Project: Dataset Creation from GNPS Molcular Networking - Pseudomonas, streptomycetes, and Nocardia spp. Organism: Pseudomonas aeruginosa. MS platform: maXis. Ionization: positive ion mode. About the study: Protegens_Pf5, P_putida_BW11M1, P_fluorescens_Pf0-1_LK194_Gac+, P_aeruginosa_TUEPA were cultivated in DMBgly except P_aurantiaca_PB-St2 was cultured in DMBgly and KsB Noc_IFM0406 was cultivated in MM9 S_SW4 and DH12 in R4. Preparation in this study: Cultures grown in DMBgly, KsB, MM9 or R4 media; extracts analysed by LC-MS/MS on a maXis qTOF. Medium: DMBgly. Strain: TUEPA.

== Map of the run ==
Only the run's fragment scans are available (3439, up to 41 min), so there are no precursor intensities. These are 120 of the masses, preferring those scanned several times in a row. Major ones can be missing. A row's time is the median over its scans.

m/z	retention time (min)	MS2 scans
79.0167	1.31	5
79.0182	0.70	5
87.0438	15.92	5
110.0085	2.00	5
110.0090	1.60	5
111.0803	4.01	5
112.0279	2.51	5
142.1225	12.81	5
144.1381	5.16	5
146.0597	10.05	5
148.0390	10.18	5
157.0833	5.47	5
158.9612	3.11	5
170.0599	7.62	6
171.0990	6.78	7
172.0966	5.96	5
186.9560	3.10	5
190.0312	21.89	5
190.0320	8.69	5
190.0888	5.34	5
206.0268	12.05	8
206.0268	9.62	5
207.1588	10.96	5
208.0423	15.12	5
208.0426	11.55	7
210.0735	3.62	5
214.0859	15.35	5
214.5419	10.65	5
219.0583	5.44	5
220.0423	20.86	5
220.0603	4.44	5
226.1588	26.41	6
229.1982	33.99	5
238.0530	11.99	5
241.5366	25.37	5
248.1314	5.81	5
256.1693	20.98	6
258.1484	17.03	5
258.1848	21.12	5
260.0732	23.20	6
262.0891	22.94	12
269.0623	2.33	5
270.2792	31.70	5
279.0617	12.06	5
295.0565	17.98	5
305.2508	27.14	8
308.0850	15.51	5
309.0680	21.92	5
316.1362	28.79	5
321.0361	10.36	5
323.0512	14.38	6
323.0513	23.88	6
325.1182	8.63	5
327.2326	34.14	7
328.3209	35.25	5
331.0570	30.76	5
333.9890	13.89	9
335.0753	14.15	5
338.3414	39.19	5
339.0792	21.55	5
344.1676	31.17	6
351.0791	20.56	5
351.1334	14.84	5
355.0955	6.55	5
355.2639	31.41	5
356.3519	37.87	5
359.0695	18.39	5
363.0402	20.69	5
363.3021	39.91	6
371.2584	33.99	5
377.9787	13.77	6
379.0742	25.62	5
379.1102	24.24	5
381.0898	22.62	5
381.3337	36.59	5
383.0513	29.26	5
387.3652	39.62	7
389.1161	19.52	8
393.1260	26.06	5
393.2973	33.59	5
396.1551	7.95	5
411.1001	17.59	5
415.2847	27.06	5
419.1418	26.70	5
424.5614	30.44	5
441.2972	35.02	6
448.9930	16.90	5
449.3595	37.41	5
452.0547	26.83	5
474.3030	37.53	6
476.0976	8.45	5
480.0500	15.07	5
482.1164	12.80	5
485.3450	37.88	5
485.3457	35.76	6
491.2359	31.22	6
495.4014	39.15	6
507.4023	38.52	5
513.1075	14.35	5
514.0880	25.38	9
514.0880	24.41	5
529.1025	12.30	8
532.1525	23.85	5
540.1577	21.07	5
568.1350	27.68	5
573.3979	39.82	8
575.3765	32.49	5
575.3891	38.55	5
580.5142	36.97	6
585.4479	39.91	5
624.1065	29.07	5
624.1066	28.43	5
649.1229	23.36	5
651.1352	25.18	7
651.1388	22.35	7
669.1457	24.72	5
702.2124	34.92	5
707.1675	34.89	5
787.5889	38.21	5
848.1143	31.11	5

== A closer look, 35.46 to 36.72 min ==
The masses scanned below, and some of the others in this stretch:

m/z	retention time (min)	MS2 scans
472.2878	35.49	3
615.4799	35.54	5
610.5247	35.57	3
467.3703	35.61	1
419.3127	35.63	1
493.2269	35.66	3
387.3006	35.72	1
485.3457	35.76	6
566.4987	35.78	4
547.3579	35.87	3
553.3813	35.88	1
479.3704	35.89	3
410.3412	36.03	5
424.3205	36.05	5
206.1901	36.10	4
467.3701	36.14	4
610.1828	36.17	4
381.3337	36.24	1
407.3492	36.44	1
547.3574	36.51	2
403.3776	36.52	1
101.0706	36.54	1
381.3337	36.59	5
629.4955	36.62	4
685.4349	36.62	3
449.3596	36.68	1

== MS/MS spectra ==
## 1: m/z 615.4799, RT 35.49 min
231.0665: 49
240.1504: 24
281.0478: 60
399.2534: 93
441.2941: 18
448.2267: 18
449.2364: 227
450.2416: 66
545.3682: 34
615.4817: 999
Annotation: The ion is C33H68NaO8+. Another ion of the same compound would help confirm this.

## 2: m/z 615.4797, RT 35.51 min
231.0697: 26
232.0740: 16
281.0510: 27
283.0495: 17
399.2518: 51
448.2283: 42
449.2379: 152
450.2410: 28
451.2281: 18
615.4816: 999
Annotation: Tentative composition C33H68NaO8+. Another ion of the same compound would help confirm this.

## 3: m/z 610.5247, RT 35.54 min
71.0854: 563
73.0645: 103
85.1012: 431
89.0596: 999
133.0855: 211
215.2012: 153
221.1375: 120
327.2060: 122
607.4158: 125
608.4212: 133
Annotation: Ion C33H72NO8+, likely [M+NH4]+ of C33H68O8; structure open. Estimated probability 0.91.
Ranked candidates for C33H68O8 [M+NH4]+:
CCCCCCCCCCOCCOCCOCCOCCOCCOCCOCCOCCCCCCCCC (in silico), p=0.12
something else, p=0.88
Fragment ions:
215.2012 C13H27O2+
85.1012 C6H13+
73.0645 C4H9O+
71.0854 C5H11+

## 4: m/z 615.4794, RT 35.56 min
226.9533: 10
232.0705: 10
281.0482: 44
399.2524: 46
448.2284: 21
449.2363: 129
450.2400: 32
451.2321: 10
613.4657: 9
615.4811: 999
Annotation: Appears at about the same time as scan 3, and the two masses fit one molecule, C33H68O8, as [M+NH4]+ there and [M+Na]+ here. That would make the ion C33H68NaO8+.

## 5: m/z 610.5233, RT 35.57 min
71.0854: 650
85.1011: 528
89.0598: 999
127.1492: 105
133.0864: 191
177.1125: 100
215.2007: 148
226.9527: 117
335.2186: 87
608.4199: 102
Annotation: Ion C33H72NO8+, likely [M+NH4]+ of C33H68O8; structure open. Estimated probability 0.91.
Ranked candidates for C33H68O8 [M+NH4]+:
CCCCCCCCCCOCCOCCOCCOCCOCCOCCOCCOCCCCCCCCC (in silico), p=0.12
something else, p=0.88
Fragment ions:
215.2007 C13H27O2+
127.1492 C9H19+
85.1011 C6H13+
71.0854 C5H11+

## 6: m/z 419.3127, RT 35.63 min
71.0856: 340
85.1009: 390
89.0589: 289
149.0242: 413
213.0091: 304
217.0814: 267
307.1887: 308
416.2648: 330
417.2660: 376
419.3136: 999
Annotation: Tentative composition C24H44NaO4+.

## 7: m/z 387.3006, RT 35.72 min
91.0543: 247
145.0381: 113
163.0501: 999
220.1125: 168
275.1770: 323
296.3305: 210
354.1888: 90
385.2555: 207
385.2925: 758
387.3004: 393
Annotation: Tentative composition C24H39N2O2+.

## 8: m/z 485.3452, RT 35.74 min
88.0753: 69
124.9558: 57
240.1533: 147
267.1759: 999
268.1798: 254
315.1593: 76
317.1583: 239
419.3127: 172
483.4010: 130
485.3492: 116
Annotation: Ion C26H54NaO2S2+, likely [M+Na]+ of C26H54O2S2; structure open. Estimated probability 0.74.
Ranked candidates for C26H54O2S2 [M+Na]+:
CCCCCCCCCCCCS(=O)CCS(=O)CCCCCCCCCCCC (in silico), p=0.18
something else, p=0.82
Fragment ions:
485.3492 C26H54NaO2S2+ (precursor)
317.1583 C14H30NaO2S2+ loss of C12H24
267.1759 C14H28NaOS+

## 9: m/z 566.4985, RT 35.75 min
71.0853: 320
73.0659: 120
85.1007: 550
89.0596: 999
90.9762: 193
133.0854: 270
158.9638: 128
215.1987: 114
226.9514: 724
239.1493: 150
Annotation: Ion C31H68NO7+, likely [M+NH4]+ of C31H64O7; structure open. Estimated probability 0.95. Likely class: Organooxygen compounds.
Ranked candidates for C31H64O7 [M+NH4]+:
CCCCCCCCCCOCCOCCOCCOCCOCCOCCOCCCCCCCCC (in silico), p=0.10
something else, p=0.90
Fragment ions:
239.1493 C10H23O6+
85.1007 C6H13+
71.0853 C5H11+

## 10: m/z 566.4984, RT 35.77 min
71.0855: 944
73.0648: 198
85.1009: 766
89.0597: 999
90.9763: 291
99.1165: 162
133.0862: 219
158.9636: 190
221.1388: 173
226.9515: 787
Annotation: Ion C31H68NO7+, likely [M+NH4]+ of C31H64O7; structure open. Estimated probability 0.95. Likely class: Organooxygen compounds.
Ranked candidates for C31H64O7 [M+NH4]+:
CCCCCCCCCCOCCOCCOCCOCCOCCOCCOCCCCCCCCC (in silico), p=0.10
something else, p=0.90
Fragment ions:
99.1165 C7H15+
85.1009 C6H13+
73.0648 C4H9O+
71.0855 C5H11+

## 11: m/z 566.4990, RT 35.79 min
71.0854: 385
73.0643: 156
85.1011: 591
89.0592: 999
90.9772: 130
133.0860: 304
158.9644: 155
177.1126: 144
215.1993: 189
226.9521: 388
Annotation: Ion C31H68NO7+, likely [M+NH4]+ of C31H64O7; structure open. Estimated probability 0.96. Likely class: Organooxygen compounds.
Ranked candidates for C31H64O7 [M+NH4]+:
CCCCCCCCCCOCCOCCOCCOCCOCCOCCOCCCCCCCCC (in silico), p=0.10
something else, p=0.90
Fragment ions:
85.1011 C6H13+
73.0643 C4H9O+
71.0854 C5H11+

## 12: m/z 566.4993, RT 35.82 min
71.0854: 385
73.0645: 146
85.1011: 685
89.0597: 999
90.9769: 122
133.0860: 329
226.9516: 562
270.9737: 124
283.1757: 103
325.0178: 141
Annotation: Ion C31H68NO7+, likely [M+NH4]+ of C31H64O7; structure open. Estimated probability 0.94. Likely class: Organooxygen compounds.
Ranked candidates for C31H64O7 [M+NH4]+:
CCCCCCCCCCOCCOCCOCCOCCOCCOCCOCCCCCCCCC (in silico), p=0.10
something else, p=0.90
Fragment ions:
283.1757 C12H27O7+
85.1011 C6H13+
73.0645 C4H9O+
71.0854 C5H11+

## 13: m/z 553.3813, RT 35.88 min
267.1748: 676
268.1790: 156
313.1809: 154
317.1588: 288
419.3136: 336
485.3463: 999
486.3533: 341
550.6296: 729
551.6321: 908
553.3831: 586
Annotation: No formula scored well. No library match.

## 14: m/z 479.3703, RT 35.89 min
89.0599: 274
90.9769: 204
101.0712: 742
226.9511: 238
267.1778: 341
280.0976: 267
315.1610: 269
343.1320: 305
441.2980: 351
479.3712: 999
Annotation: Fragments with one fitting formula: 101.0712 C4H9N2O+, 89.0599 C4H9O2+. Commonly read as 89.0599 (polyethylene glycol unit), though other structures fit. No formula scored well. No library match.

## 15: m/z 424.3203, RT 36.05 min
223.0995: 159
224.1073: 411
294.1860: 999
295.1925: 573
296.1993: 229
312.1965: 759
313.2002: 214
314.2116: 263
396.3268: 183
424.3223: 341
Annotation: Formula only (level 4): ion C28H42NO2+; adduct uncertain.
Fragment ions:
424.3223 C28H42NO2+ (precursor)
396.3268 C27H42NO+ loss of CO
314.2116 C20H28NO2+ loss of C8H14
312.1965 C20H26NO2+ loss of C8H16
295.1925 C20H25NO+•
294.1860 C20H24NO+ loss of C8H18O
224.1073 C15H14NO+
223.0995 C15H13NO+•

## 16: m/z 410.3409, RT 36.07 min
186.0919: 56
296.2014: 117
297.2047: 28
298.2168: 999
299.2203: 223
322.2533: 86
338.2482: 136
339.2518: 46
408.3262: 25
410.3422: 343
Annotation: Tentative composition C28H44NO+. Estimated probability 0.68.
Fragment ions:
410.3422 C28H44NO+ (precursor)
338.2482 C23H32NO+ loss of C5H12
322.2533 C23H32N+ loss of C5H12O
298.2168 C20H28NO+ loss of C8H16
296.2014 C20H26NO+ loss of C8H18
186.0919 C12H12NO+

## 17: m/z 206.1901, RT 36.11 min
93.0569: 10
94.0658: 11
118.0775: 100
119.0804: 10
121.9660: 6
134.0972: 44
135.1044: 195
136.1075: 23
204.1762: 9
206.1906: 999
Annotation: Ion C14H24N+, likely [M+H]+ of C14H23N; structure open. Estimated probability 0.90.
Ranked candidates for C14H23N [M+H]+:
4-(2,4,4-trimethylpentan-2-yl)aniline, CC(C)(C)CC(C)(C)c1ccc(N)cc1, p=0.10
4-(2-methylheptan-2-yl)aniline, CCCCCC(C)(C)c1ccc(N)cc1, p=0.05
something else, p=0.85
Fragment ions:
206.1906 C14H24N+ (precursor)
135.1044 C9H13N+•
134.0972 C9H12N+ loss of C5H12
118.0775 C9H10+•
94.0658 C6H8N+ loss of C8H16

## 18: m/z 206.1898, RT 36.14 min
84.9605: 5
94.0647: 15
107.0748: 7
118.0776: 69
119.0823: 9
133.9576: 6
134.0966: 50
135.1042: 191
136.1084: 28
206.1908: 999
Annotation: Ion C14H24N+, likely [M+H]+ of C14H23N; structure open. Estimated probability 0.90.
Ranked candidates for C14H23N [M+H]+:
4-(2,4,4-trimethylpentan-2-yl)aniline, CC(C)(C)CC(C)(C)c1ccc(N)cc1, p=0.10
4-(2-methylheptan-2-yl)aniline, CCCCCC(C)(C)c1ccc(N)cc1, p=0.05
something else, p=0.85
Fragment ions:
206.1908 C14H24N+ (precursor)
135.1042 C9H13N+•
134.0966 C9H12N+ loss of C5H12
118.0776 C9H10+•
94.0647 C6H8N+ loss of C8H16

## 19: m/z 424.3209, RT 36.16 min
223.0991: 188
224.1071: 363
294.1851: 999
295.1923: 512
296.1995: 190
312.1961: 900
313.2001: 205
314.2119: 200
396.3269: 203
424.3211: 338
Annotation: Losses from the precursor: CO to 396.3269. Tentative formulas, best first: C28H42NO2+, score 0.80. Assuming C28H42NO2+: assigned ions: 396.3269 C27H42NO+, 314.2119 C20H28NO2+, 312.1961 C20H26NO2+, 294.1851 C20H24NO+, 224.1071 C15H14NO+. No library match.

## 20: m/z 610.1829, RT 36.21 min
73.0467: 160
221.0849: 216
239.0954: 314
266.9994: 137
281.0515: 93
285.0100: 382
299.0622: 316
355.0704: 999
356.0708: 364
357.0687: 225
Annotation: Reads as siloxane background ion. Estimated probability 0.95.

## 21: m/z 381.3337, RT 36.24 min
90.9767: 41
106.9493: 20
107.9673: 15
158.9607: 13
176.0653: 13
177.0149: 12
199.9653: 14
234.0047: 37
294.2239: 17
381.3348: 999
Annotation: No formula scored well. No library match.

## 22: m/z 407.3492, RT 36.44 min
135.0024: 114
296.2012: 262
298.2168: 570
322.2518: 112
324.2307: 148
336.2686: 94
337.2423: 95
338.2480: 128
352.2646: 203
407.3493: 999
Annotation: No formula scored well. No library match.

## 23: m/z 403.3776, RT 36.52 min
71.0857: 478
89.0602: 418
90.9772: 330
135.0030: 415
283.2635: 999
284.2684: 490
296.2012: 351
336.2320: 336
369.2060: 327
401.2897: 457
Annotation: Fragments with one fitting formula: 89.0602 C4H9O2+, 71.0857 C5H11+. Commonly read as 89.0602 (polyethylene glycol unit), though other structures fit. No formula scored well. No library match.

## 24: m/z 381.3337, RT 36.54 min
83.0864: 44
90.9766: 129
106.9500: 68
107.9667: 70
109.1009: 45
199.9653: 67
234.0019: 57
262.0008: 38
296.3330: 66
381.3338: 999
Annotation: Fragments with one fitting formula: 109.1009 C8H13+. No formula scored well. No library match.

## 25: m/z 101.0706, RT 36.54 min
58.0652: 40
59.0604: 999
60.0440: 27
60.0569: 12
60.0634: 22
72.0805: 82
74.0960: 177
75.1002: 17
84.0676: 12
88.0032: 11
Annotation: Ion C4H9N2O+, likely [M+H]+ of C4H8N2O; structure open. Estimated probability 0.89.
Ranked candidates for C4H8N2O [M+H]+:
CC(=O)N(C)C=N (in silico), p=0.20
something else, p=0.80
Fragment ions:
59.0604 C2H7N2+ loss of C2H2O

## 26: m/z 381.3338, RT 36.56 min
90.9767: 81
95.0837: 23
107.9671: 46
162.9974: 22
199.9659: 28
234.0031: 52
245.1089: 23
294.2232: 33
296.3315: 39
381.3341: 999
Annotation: No formula scored well. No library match.

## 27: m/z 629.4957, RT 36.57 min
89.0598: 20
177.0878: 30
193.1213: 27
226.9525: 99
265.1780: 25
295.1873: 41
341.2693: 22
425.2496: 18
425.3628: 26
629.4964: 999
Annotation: Fragments with one fitting formula: 89.0598 C4H9O2+. Commonly read as 89.0598 (polyethylene glycol unit), though other structures fit. No formula scored well. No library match.

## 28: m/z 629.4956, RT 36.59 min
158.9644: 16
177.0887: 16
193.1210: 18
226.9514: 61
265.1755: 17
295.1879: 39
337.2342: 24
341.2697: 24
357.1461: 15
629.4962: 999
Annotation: No formula scored well. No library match.

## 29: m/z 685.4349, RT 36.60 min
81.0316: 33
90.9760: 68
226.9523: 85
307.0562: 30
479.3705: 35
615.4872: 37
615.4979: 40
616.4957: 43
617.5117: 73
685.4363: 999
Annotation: The ion is C42H63NaO4P+. Another ion of the same compound would help confirm this.

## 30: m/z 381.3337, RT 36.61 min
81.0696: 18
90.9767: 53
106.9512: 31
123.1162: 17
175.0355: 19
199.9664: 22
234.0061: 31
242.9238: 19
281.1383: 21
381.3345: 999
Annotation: Fragments with one fitting formula: 81.0696 C6H9+. No formula scored well. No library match.

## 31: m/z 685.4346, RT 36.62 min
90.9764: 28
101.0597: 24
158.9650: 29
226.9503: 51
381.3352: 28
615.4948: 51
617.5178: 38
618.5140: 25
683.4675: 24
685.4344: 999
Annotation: Tentative composition C42H63NaO4P+. Another ion of the same compound would help confirm this.

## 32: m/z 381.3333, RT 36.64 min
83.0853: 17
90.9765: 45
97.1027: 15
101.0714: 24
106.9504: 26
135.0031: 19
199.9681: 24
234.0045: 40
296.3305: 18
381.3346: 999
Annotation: Fragments with one fitting formula: 101.0714 C4H9N2O+, 83.0853 C6H11+. No formula scored well. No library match.

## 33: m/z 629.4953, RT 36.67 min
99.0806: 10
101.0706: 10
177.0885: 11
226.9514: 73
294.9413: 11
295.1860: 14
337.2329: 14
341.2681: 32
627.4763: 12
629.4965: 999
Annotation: Tentative composition C34H70NaO8+. Another ion of the same compound would help confirm this.

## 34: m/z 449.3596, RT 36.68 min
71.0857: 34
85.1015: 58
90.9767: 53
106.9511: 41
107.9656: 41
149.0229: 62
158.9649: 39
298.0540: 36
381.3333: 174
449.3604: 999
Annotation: Fragments with one fitting formula: 85.1015 C6H13+, 71.0857 C5H11+. No formula scored well. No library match.

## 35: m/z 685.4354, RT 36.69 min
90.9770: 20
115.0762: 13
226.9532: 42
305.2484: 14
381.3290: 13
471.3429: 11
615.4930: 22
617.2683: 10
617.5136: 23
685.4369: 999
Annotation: Tentative composition C42H63NaO4P+. Another ion of the same compound would help confirm this.

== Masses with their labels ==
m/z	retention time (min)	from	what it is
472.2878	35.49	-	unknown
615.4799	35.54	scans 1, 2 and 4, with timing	probably [M+Na]+ of the molecule that gives 610.5247 (C33H68O8)
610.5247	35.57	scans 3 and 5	probably C33H68O8 [M+NH4]+
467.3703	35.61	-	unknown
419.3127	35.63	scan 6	tentatively C24H44NaO4+
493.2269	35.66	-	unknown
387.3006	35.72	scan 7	tentatively C24H39N2O2+
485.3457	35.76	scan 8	probably C26H54O2S2 [M+Na]+
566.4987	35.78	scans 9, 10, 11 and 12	probably C31H64O7 [M+NH4]+
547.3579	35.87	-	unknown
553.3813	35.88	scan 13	unknown
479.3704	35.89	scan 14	unknown
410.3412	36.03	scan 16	tentatively C28H44NO+
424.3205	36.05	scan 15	C28H42NO2+
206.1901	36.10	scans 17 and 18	probably C14H23N [M+H]+
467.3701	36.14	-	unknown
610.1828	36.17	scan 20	probably a siloxane background ion
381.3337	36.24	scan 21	unknown
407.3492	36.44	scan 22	unknown
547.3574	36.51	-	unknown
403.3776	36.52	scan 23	unknown
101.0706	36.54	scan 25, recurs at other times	probably C4H8N2O [M+H]+ (perhaps background, or a peak's tail)
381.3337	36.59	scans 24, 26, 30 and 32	unknown
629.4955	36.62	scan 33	tentatively C34H70NaO8+
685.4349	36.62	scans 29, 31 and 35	probably C42H63NaO4P+
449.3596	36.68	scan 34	unknown

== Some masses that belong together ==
- At 35.57 min, 2 masses probably come from one molecule, C33H68O8: 610.5247 [M+NH4]+ and 615.4799 [M+Na]+.